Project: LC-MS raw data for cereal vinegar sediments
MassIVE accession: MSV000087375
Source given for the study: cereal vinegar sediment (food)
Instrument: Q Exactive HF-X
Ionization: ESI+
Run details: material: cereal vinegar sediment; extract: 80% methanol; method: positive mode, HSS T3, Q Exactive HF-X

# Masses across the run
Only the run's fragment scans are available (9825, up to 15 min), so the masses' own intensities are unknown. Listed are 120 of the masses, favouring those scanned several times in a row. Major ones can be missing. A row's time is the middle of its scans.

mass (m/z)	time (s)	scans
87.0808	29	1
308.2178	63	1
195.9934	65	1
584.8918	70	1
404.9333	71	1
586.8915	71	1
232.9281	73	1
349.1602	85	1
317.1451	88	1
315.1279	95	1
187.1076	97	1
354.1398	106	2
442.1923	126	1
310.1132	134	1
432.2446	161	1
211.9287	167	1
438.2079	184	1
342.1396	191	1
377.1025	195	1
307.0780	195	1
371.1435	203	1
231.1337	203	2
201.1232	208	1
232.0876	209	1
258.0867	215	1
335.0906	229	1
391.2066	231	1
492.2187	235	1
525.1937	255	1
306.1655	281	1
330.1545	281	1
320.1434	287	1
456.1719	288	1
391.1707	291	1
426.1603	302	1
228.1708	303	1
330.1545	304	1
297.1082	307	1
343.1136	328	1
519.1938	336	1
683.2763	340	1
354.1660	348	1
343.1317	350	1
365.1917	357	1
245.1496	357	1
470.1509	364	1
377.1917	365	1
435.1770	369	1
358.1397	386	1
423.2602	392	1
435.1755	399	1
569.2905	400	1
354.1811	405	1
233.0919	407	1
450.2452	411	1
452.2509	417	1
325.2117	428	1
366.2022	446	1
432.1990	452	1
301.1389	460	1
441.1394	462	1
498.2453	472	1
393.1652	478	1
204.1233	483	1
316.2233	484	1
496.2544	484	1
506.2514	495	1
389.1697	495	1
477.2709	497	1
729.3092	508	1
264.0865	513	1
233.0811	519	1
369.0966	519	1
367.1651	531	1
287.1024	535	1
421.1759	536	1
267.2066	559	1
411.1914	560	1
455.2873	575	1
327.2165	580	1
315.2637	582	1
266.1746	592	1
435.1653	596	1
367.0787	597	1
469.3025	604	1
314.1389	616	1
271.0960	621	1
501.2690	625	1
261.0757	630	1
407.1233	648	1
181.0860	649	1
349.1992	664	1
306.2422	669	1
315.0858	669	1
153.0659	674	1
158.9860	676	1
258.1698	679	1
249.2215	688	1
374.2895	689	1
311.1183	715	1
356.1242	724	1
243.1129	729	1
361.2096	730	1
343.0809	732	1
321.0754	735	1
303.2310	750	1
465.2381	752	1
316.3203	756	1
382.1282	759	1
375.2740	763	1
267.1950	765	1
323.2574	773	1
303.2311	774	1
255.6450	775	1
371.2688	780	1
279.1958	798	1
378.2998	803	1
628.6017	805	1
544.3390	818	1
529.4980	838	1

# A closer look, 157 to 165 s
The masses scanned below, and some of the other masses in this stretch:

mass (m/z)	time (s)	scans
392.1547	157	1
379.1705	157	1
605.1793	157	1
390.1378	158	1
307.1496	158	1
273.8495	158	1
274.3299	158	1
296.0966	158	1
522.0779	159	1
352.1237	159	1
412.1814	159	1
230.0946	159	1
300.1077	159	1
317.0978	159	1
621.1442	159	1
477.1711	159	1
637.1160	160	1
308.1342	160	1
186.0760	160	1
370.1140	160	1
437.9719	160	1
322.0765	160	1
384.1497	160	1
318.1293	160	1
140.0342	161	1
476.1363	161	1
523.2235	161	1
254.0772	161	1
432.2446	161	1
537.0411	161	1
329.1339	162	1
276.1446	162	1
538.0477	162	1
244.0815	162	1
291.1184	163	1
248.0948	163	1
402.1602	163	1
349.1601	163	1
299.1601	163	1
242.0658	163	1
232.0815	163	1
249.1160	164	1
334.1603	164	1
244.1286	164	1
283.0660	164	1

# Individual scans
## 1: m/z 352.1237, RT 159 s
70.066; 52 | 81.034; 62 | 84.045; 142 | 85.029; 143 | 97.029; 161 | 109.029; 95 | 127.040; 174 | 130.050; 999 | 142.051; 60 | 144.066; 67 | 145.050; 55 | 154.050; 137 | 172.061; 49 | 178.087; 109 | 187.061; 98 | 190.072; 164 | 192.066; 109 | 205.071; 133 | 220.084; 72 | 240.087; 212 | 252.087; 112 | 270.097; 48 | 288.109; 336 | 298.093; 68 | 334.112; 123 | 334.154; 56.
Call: The ion is C13H22NO10+. Likely class: Carboxylic acids and derivatives.
Peaks:
  298.093: C13H16NO7+ (3 H2O lost)
  288.109: C12H18NO7+ (CH2O2 + H2O lost)
  252.087: C12H14NO5+
  240.087: C11H14NO5+
  205.071: C8H13O6+
  192.066: C10H10NO3+
  190.072: C7H12NO5+
  187.061: C8H11O5+
  178.087: C10H12NO2+
  172.061: C7H10NO4+
  154.050: C7H8NO3+
  145.050: C6H9O4+
  144.066: C6H10NO3+
  142.051: C6H8NO3+
  130.050: C5H8NO3+
  127.040: C6H7O3+
  109.029: C6H5O2+
  97.029: C5H5O2+
  85.029: C4H5O2+
  84.045: C4H6NO+
  81.034: C5H5O+
  70.066: C4H8N+

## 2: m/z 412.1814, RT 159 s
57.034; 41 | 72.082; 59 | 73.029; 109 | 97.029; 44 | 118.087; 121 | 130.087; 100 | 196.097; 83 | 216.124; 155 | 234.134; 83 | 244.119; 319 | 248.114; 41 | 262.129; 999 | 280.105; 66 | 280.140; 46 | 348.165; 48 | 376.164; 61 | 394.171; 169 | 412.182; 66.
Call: The ion is C16H30NO11+.
Peaks:
  412.182: C16H30NO11+ (precursor)
  280.140: C11H22NO7+
  280.105: C10H18NO8+
  262.129: C11H20NO6+
  248.114: C10H18NO6+
  244.119: C11H18NO5+
  234.134: C10H20NO5+
  216.124: C10H18NO4+
  196.097: C10H14NO3+
  130.087: C6H12NO2+
  118.087: C5H12NO2+
  97.029: C5H5O2+
  73.029: C3H5O2+
  72.082: C4H10N+
  57.034: C3H5O+

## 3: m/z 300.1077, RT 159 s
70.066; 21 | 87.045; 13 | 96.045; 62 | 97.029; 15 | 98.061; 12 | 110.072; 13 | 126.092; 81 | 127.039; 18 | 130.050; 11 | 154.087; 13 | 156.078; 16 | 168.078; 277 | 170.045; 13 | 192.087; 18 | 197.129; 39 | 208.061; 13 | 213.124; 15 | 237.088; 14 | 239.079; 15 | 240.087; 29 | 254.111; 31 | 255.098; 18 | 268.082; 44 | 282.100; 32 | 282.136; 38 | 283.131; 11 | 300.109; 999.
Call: Tentative composition C13H18NO7+. Possibly formed in the source.
Peaks:
  300.109: C13H18NO7+ (precursor)
  282.100: C13H16NO6+ (H2O lost)
  268.082: C12H14NO6+ (CH4O lost)
  240.087: C11H14NO5+ (C2H4O2 lost)
  208.061: C10H10NO4+ (C3H8O3 lost)
  192.087: C7H14NO5+
  170.045: C7H8NO4+
  168.078: C9H12O3+•
  154.087: C8H12NO2+
  130.050: C5H8NO3+
  127.039: C6H7O3+
  126.092: C7H12NO+
  98.061: C5H8NO+
  97.029: C5H5O2+
  96.045: C5H6NO+
  87.045: C4H7O2+
  70.066: C4H8N+

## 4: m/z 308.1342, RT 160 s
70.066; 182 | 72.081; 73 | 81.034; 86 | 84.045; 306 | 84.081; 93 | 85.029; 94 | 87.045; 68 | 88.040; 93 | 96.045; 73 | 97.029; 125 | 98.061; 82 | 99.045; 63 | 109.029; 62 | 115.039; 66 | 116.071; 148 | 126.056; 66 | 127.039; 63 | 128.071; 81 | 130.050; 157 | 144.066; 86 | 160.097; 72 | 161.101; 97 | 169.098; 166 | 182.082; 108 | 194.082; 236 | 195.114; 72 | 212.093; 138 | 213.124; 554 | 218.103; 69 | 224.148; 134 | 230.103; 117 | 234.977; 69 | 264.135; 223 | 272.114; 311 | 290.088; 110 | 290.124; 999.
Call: Ion C12H22NO8+, likely [M+H]+ of C12H21NO8; structure open.
Peaks:
  290.124: C12H20NO7+ (H2O lost)
  272.114: C12H18NO6+ (2 H2O lost)
  230.103: C10H16NO5+ (C2H6O3 lost)
  218.103: C9H16NO5+ (C3H6O3 lost)
  212.093: C10H14NO4+
  194.082: C10H12NO3+
  182.082: C9H12NO3+
  160.097: C7H14NO3+
  144.066: C6H10NO3+
  130.050: C5H8NO3+
  128.071: C6H10NO2+
  127.039: C6H7O3+
  126.056: C6H8NO2+
  116.071: C5H10NO2+
  115.039: C5H7O3+
  109.029: C6H5O2+
  99.045: C5H7O2+
  98.061: C5H8NO+
  97.029: C5H5O2+
  96.045: C5H6NO+
  88.040: C3H6NO2+
  87.045: C4H7O2+
  85.029: C4H5O2+
  84.081: C5H10N+
  84.045: C4H6NO+
  81.034: C5H5O+
  72.081: C4H10N+
  70.066: C4H8N+

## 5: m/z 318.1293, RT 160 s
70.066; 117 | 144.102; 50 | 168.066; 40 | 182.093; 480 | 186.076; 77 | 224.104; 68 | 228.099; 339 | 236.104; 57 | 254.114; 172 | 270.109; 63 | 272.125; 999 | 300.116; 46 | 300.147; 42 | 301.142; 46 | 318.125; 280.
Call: The ion is C12H20N3O7+.
Peaks:
  272.125: C11H18N3O5+ (CH2O2 lost)
  270.109: C11H16N3O5+ (CH4O2 lost)
  254.114: C11H16N3O4+ (CH2O2 + H2O lost)
  236.104: C11H14N3O3+
  228.099: C9H14N3O4+ (C3H6O3 lost)
  224.104: C10H14N3O3+ (C2H6O4 lost)
  186.076: C8H12NO4+
  182.093: C8H12N3O2+
  168.066: C8H10NO3+
  144.102: C7H14NO2+
  70.066: C4H8N+

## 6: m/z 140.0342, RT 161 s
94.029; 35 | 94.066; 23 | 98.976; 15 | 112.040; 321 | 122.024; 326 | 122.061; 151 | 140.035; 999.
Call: Ion C6H6NO3+, likely [M+H]+ of C6H5NO3; structure open.
Peaks:
  140.035: C6H6NO3+ (precursor)
  122.024: C6H4NO2+ (H2O lost)
  112.040: C5H6NO2+ (CO lost)
  94.029: C5H4NO+ (CH2O2 lost)
Possible structures for C6H5NO3 [M+H]+ (probability):
  2-oxo-1H-pyridine-3-carboxylic acid, O=C(O)c1ccc[nH]c1=O 0.23
  5-hydroxy-6-oxo-1H-pyridine-2-carbaldehyde, O=Cc1ccc(O)c(=O)[nH]1 0.04
  something else 0.73

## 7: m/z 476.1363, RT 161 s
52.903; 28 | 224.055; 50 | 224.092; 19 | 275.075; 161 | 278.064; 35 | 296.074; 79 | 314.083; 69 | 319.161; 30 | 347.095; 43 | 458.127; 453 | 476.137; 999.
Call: Ion C17H27NNaO13+, likely [M+Na]+ of C17H27NO13; structure open.
Peaks:
  476.137: C17H27NNaO13+ (precursor)
  458.127: C17H25NNaO12+ (H2O lost)
  347.095: C12H20NaO10+
  278.064: C11H13NNaO6+
  275.075: C9H16NaO8+
  224.092: C11H14NO4+

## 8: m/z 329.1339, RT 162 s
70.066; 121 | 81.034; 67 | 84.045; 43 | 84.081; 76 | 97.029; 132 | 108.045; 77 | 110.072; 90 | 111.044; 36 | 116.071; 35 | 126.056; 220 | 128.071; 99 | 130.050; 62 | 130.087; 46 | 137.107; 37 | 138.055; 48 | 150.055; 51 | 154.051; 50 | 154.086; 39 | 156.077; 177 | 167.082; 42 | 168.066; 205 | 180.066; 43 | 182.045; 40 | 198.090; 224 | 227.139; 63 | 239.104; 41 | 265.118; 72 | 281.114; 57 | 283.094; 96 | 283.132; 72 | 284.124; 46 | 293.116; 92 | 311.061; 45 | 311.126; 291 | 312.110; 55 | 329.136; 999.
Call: The ion is C14H21N2O7+.
Peaks:
  329.136: C14H21N2O7+ (precursor)
  312.110: C14H18NO7+ (NH3 lost)
  311.126: C14H19N2O6+ (H2O lost)
  283.094: C12H15N2O6+ (C2H6O lost)
  281.114: C13H17N2O5+ (CH4O2 lost)
  265.118: C13H17N2O4+ (CH2O2 + H2O lost)
  239.104: C11H15N2O4+ (C3H6O3 lost)
  227.139: C11H19N2O3+
  198.090: C10H14O4+•
  182.045: C8H8NO4+
  180.066: C9H10NO3+
  168.066: C8H10NO3+
  167.082: C8H11N2O2+
  154.086: C8H12NO2+
  154.051: C7H8NO3+
  150.055: C8H8NO2+
  138.055: C7H8NO2+
  137.107: C8H13N2+
  130.087: C6H12NO2+
  130.050: C5H8NO3+
  128.071: C6H10NO2+
  126.056: C6H8NO2+
  116.071: C5H10NO2+
  111.044: C6H7O2+
  108.045: C6H6NO+
  97.029: C5H5O2+
  84.081: C5H10N+
  84.045: C4H6NO+
  81.034: C5H5O+
  70.066: C4H8N+

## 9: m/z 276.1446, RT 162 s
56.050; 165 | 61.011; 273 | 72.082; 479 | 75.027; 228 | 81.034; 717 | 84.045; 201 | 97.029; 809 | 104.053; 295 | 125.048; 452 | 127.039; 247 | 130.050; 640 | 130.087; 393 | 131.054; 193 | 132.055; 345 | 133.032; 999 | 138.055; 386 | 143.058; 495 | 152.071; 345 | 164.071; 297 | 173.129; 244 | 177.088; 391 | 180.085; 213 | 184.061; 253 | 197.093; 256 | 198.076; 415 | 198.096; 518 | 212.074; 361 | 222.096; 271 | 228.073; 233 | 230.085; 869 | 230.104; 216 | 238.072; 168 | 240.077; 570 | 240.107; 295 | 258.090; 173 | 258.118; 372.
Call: Tentative composition C12H22NO6+. This ion alone may not settle the call.

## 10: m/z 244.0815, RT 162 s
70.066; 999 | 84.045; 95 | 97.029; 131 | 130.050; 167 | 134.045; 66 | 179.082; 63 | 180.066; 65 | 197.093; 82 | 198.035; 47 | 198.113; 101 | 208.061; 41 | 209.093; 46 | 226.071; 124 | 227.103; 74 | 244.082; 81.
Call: Ion C10H14NO6+, likely [M+H]+ of C10H13NO6; structure open.
Peaks:
  244.082: C10H14NO6+ (precursor)
  226.071: C10H12NO5+ (H2O lost)
  208.061: C10H10NO4+ (2 H2O lost)
  180.066: C9H10NO3+ (CH2O2 + H2O lost)
  134.045: C4H8NO4+
  130.050: C5H8NO3+
  97.029: C5H5O2+
  84.045: C4H6NO+
  70.066: C4H8N+

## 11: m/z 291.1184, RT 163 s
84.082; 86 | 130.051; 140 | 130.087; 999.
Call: Ion C11H19N2O7+, likely [M+H]+ of C11H18N2O7; structure open. Likely class: Carboxylic acids and derivatives.
Peaks:
  130.087: C6H12NO2+
  130.051: C5H8NO3+
  84.082: C5H10N+

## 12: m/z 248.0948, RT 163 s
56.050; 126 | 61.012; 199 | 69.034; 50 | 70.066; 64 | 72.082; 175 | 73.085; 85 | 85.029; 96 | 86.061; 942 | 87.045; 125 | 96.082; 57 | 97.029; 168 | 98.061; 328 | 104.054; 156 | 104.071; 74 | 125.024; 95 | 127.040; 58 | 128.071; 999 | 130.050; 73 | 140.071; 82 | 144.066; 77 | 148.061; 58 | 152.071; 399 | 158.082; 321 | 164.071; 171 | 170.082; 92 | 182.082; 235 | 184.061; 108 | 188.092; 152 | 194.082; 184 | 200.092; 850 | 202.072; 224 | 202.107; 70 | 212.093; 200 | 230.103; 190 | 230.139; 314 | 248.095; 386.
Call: Precursor loses CH4S to 200.092. Formula candidates: C10H18NO4S+ 0.72. Top candidate: [M+H]+ of C10H17NO4S. If C10H18NO4S+: peaks explained: 212.093 C10H14NO4+, 200.092 C9H14NO4+, 194.082 C10H12NO3+, 188.092 C8H14NO4+, 184.061 C8H10NO4+, 182.082 C9H12NO3+, 170.082 C8H12NO3+, 164.071 C9H10NO2+, 158.082 C7H12NO3+, 152.071 C8H10NO2+, 148.061 C5H10NO4+, 144.066 C6H10NO3+, 140.071 C7H10NO2+, 130.050 C5H8NO3+, 128.071 C6H10NO2+, 127.040 C6H7O3+, 125.024 C6H5O3+, 104.071 C4H10NO2+, 104.054 C4H10NS+, 98.061 C5H8NO+, 97.029 C5H5O2+, 96.082 C6H10N+, 87.045 C4H7O2+, 86.061 C4H8NO+, 85.029 C4H5O2+, 72.082 C4H10N+, 70.066 C4H8N+, 69.034 C4H5O+, 61.012 C2H5S+, 56.050 C3H6N+. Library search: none.

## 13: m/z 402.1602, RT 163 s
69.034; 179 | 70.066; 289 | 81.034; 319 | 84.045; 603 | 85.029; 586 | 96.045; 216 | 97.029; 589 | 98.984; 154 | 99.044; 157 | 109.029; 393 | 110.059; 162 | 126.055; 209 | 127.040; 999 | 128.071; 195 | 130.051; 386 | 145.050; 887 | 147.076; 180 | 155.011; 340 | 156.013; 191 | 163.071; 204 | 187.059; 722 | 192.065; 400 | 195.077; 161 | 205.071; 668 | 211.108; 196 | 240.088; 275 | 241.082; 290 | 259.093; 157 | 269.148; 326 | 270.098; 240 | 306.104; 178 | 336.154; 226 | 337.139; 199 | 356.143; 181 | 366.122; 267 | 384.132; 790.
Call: The ion is C14H28NO12+.
Peaks:
  306.104: C8H20NO11+ (C6H8O lost)
  270.098: C12H16NO6+
  240.088: C11H14NO5+
  205.071: C8H13O6+
  145.050: C6H9O4+
  127.040: C6H7O3+
  109.029: C6H5O2+
  99.044: C5H7O2+
  97.029: C5H5O2+
  85.029: C4H5O2+
  81.034: C5H5O+
  69.034: C4H5O+

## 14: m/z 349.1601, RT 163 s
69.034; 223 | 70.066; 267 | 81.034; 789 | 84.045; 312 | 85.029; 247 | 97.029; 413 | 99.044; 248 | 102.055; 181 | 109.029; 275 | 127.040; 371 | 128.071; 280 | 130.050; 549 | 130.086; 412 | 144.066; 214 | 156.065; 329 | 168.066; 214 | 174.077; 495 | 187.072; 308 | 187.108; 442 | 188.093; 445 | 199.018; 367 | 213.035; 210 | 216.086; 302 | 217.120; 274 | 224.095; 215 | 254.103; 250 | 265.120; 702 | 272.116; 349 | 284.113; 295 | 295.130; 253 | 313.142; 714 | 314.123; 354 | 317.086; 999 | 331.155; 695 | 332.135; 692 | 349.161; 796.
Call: Ion C14H25N2O8+, likely [M+H]+ of C14H24N2O8; structure open.
Peaks:
  349.161: C14H25N2O8+ (precursor)
  332.135: C14H22NO8+ (NH3 lost)
  313.142: C14H21N2O6+ (2 H2O lost)
  295.130: C14H19N2O5+ (3 H2O lost)
  284.113: C13H18NO6+
  265.120: C13H17N2O4+
  254.103: C12H16NO5+
  217.120: C9H17N2O4+
  188.093: C8H14NO4+
  187.108: C8H15N2O3+
  187.072: C7H11N2O4+
  174.077: C7H12NO4+
  168.066: C8H10NO3+
  156.065: C7H10NO3+
  144.066: C6H10NO3+
  130.086: C6H12NO2+
  130.050: C5H8NO3+
  128.071: C6H10NO2+
  127.040: C6H7O3+
  109.029: C6H5O2+
  102.055: C4H8NO2+
  99.044: C5H7O2+
  97.029: C5H5O2+
  85.029: C4H5O2+
  84.045: C4H6NO+
  81.034: C5H5O+
  70.066: C4H8N+
  69.034: C4H5O+

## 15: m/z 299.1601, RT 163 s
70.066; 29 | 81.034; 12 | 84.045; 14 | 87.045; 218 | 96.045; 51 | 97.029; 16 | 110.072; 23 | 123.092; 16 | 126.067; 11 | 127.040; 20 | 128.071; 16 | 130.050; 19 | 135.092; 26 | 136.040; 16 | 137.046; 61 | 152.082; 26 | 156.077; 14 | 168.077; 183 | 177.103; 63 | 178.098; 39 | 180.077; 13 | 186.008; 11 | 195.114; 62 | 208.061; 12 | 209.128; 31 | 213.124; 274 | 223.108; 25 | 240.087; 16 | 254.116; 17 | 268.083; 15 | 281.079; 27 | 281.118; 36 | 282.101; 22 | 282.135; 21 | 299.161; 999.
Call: Tentative composition C14H23N2O5+.
Peaks:
  299.161: C14H23N2O5+ (precursor)
  282.135: C14H20NO5+ (NH3 lost)
  240.087: C11H14NO5+ (C3H9N lost)
  223.108: C11H15N2O3+ (C3H8O2 lost)
  213.124: C10H17N2O3+ (C4H6O2 lost)
  209.128: C11H17N2O2+ (C3H6O3 lost)
  195.114: C10H15N2O2+
  177.103: C10H13N2O+
  136.040: C7H6NO2+
  135.092: C8H11N2+
  130.050: C5H8NO3+
  128.071: C6H10NO2+
  127.040: C6H7O3+
  123.092: C7H11N2+
  97.029: C5H5O2+
  96.045: C5H6NO+
  87.045: C4H7O2+
  84.045: C4H6NO+
  81.034: C5H5O+
  70.066: C4H8N+

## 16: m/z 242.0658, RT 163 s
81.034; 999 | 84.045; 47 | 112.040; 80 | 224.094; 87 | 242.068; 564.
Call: The ion is C10H12NO6+.
Peaks:
  242.068: C10H12NO6+ (precursor)
  112.040: C5H6NO2+
  84.045: C4H6NO+
  81.034: C5H5O+

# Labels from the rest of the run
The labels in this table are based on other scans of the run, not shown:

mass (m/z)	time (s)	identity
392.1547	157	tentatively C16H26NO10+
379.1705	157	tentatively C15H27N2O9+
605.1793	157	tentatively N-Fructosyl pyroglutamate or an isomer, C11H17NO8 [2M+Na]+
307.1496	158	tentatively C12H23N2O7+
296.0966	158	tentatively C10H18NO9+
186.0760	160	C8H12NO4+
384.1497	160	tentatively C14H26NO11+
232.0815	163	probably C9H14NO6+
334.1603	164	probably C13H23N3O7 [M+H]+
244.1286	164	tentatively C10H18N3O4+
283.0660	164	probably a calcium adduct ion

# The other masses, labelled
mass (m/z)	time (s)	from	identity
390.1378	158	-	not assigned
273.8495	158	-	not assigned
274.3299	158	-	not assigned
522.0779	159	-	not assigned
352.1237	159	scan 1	C13H22NO10+
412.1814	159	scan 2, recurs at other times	C16H30NO11+ (perhaps background, or a peak's tail)
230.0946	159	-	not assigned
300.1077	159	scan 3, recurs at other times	tentatively C13H18NO7+ (perhaps background, or a peak's tail)
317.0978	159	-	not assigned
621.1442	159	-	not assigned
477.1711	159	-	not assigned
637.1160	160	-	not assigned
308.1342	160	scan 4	probably C12H21NO8 [M+H]+
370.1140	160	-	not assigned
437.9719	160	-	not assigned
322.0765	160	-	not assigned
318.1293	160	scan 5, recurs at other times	C12H20N3O7+ (perhaps background, or a peak's tail)
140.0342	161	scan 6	probably C6H5NO3 [M+H]+
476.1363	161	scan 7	probably C17H27NO13 [M+Na]+
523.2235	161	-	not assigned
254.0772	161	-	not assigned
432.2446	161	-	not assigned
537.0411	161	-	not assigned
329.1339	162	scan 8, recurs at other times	C14H21N2O7+ (perhaps background, or a peak's tail)
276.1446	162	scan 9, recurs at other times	tentatively C12H22NO6+ (perhaps background, or a peak's tail)
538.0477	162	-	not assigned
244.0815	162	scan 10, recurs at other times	probably C10H13NO6 [M+H]+ (perhaps background, or a peak's tail)
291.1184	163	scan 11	probably C11H18N2O7 [M+H]+
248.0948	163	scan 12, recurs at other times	not assigned (perhaps background, or a peak's tail)
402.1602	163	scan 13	C14H28NO12+
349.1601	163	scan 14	probably C14H24N2O8 [M+H]+
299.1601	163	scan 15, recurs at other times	tentatively C14H23N2O5+ (perhaps background, or a peak's tail)
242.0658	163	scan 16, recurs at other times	C10H12NO6+ (perhaps background, or a peak's tail)
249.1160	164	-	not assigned